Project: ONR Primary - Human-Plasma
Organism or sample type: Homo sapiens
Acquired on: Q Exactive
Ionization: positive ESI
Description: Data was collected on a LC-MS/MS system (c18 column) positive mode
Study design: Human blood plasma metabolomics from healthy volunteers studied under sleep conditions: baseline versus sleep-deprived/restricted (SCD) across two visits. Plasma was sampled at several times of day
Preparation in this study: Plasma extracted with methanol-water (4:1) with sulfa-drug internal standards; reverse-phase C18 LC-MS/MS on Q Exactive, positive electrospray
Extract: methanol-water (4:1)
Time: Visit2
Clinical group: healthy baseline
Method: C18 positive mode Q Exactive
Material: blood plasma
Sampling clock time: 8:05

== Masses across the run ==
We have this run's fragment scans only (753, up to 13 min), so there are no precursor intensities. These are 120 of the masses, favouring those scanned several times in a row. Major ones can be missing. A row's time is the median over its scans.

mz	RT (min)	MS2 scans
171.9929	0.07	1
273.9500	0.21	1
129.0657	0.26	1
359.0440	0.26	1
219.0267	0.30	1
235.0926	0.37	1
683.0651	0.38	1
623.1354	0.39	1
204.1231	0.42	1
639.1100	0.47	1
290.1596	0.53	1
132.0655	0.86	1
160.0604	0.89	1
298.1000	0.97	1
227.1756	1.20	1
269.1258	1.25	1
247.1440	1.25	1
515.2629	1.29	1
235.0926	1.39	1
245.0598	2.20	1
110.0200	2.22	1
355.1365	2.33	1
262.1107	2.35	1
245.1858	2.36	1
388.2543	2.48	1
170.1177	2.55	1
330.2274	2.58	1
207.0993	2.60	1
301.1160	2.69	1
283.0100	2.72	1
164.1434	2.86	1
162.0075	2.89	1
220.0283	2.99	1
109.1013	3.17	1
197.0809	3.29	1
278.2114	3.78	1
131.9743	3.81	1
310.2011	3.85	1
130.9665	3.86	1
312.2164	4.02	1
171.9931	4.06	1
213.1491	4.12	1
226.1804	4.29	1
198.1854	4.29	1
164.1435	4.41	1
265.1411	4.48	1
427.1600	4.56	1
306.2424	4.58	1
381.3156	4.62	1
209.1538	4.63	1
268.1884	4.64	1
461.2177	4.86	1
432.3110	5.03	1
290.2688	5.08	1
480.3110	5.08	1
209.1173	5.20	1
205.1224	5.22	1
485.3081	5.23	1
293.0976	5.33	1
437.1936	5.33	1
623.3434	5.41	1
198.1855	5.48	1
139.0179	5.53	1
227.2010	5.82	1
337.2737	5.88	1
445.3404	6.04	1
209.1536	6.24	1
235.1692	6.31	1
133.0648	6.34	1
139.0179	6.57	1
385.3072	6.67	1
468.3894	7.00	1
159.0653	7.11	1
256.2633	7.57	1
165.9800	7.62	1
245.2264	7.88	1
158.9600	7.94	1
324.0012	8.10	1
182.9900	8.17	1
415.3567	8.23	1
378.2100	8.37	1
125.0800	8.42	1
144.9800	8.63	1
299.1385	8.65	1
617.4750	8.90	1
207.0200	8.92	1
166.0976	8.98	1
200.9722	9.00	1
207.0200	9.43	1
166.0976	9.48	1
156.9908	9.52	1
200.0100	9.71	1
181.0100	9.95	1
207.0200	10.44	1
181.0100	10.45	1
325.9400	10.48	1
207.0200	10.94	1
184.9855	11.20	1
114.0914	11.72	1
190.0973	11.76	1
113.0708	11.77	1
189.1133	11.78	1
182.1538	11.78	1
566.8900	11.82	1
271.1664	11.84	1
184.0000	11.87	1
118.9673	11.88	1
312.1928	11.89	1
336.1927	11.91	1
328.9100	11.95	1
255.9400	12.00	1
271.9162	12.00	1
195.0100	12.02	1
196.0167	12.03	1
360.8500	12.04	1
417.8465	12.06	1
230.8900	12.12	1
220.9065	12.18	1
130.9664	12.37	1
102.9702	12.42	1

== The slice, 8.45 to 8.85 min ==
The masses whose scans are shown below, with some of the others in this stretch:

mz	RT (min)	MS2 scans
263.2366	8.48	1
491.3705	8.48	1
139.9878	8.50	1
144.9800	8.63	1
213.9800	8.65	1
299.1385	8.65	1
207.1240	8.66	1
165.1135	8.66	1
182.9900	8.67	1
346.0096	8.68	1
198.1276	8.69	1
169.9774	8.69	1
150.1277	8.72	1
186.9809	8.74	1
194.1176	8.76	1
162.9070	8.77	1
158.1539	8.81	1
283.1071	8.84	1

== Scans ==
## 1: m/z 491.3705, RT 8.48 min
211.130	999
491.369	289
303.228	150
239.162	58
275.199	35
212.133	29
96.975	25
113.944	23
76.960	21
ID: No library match. Ranked ion formulas (unconfirmed): C28H52NaO5+ 0.13.

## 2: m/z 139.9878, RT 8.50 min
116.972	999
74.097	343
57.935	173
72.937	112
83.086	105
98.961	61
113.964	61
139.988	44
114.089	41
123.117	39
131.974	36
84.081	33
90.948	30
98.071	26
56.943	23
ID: Reads as inorganic or metal-containing ion. A better scan would help confirm this. Confidence 0.78.

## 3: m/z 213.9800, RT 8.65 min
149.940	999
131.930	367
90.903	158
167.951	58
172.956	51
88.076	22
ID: Reads as inorganic or metal-containing ion. Confidence 0.80.

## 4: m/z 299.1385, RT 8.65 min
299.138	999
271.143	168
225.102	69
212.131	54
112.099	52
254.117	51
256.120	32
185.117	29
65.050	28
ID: Tentative composition C17H19N2O3+. Confidence 0.71.
Chance of each structure for C17H18N2O3 [M+H]+: CNc1cc(-c2cc(C(=O)OC)ccc2C)ccc1NC=O 11%; C=CNc1ccc(-c2ccc(NC=O)c(OC)c2)cc1OC 4%; other 85%
Fragment ions: m/z 299.138 precursor; m/z 256.120 C15H16N2O2+•; m/z 254.117 C16H16NO2+ (loss of CH3NO); m/z 225.102 C14H13N2O+ (loss of C3H6O2); m/z 212.131 C14H16N2+•

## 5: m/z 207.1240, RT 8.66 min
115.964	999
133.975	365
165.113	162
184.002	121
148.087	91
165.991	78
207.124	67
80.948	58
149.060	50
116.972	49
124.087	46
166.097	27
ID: Tentative composition C10H15N4O+. This ion alone may not settle the call. Much of the strong signal is not assigned to this ion.

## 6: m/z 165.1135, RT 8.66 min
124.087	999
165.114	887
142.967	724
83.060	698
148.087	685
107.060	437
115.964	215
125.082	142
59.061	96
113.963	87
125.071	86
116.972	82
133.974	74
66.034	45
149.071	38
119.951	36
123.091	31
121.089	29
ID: Tentative composition C8H13N4+. Confidence 0.80.
Fragment ions: m/z 165.114 precursor; m/z 148.087 C8H10N3+ (loss of NH3); m/z 125.082 C5H9N4+ (loss of C3H4); m/z 124.087 C6H10N3+ (loss of C2H3N); m/z 107.060 C6H7N2+ (loss of C2H6N2); m/z 83.060 C4H7N2+ (loss of C4H6N2); m/z 66.034 C4H4N+ (loss of C4H9N3); m/z 59.061 C2H7N2+

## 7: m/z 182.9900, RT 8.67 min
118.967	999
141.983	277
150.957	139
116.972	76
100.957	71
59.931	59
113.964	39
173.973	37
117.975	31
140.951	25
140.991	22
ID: Reads as inorganic or metal-containing ion. Confidence 0.80.

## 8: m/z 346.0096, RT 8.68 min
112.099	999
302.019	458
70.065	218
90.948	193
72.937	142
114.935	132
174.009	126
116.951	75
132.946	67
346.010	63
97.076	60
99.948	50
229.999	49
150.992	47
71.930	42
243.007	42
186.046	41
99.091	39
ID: Likely iron adduct ion: FeC10H14N2O8+. Confidence 0.67.

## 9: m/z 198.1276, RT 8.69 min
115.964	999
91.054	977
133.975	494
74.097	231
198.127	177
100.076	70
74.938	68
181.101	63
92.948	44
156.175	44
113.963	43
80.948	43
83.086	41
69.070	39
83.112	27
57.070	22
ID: Ion formula C14H16N+; adduct and structure open.

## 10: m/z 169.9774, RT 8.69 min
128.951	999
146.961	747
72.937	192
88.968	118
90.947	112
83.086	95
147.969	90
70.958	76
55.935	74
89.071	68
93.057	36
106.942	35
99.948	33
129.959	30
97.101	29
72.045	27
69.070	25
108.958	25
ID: Reads as inorganic or metal-containing ion. Confidence 0.80.

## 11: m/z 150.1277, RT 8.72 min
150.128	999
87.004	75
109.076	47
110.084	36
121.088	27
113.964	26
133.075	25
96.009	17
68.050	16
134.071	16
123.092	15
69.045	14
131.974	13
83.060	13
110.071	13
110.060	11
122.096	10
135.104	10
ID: Tentative composition C10H16N+.

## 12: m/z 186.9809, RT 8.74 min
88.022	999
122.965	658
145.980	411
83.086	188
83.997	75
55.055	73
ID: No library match. Formula: undetermined. Precursor loses CH2O2 + H2O to 122.965.

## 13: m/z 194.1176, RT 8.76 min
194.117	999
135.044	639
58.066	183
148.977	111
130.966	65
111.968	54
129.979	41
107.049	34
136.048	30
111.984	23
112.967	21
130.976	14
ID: Ion formula C11H16NO2+; adduct and structure open. A better scan would help confirm this. Confidence 0.97.
Chance of each structure for C11H16NO2 [M]+: (4-carboxyphenyl)methyl-trimethylazanium, C[N+](C)(C)Cc1ccc(C(=O)O)cc1 47%; other 53%
Fragment ions: m/z 194.117 precursor; m/z 135.044 C8H7O2+ (loss of C3H9N); m/z 107.049 C7H7O+ (loss of C4H9NO); m/z 58.066 C3H8N+

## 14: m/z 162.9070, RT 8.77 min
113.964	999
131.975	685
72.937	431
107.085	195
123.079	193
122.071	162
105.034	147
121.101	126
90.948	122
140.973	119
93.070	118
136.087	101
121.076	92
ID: Reads as inorganic or metal-containing ion. Confidence 0.80.

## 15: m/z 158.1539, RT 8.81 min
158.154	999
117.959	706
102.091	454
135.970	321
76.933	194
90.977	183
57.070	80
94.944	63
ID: Likely formula C9H19NO ([M+H]+, ion C9H20NO+).

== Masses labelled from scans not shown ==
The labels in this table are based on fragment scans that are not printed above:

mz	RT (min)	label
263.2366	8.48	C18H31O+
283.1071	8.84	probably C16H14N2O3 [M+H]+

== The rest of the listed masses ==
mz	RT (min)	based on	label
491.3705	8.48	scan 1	unknown
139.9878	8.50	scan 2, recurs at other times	probably an inorganic or metal-containing ion (perhaps background, or a peak's tail)
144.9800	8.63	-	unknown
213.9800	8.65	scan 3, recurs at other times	probably an inorganic or metal-containing ion (perhaps background, or a peak's tail)
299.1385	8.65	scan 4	tentatively C17H19N2O3+
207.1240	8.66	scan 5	tentatively C10H15N4O+ (the spectrum may be mixed)
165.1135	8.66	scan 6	tentatively C8H13N4+
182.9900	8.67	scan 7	probably an inorganic or metal-containing ion
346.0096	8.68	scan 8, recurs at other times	probably an iron adduct ion (perhaps background, or a peak's tail)
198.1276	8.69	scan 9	probably C14H16N+
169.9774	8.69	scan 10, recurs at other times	probably an inorganic or metal-containing ion (perhaps background, or a peak's tail)
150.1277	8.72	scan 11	tentatively C10H16N+
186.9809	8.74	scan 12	unknown
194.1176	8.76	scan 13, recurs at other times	probably C11H16NO2+ (perhaps background, or a peak's tail)
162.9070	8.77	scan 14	probably an inorganic or metal-containing ion
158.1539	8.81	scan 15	probably C9H19NO [M+H]+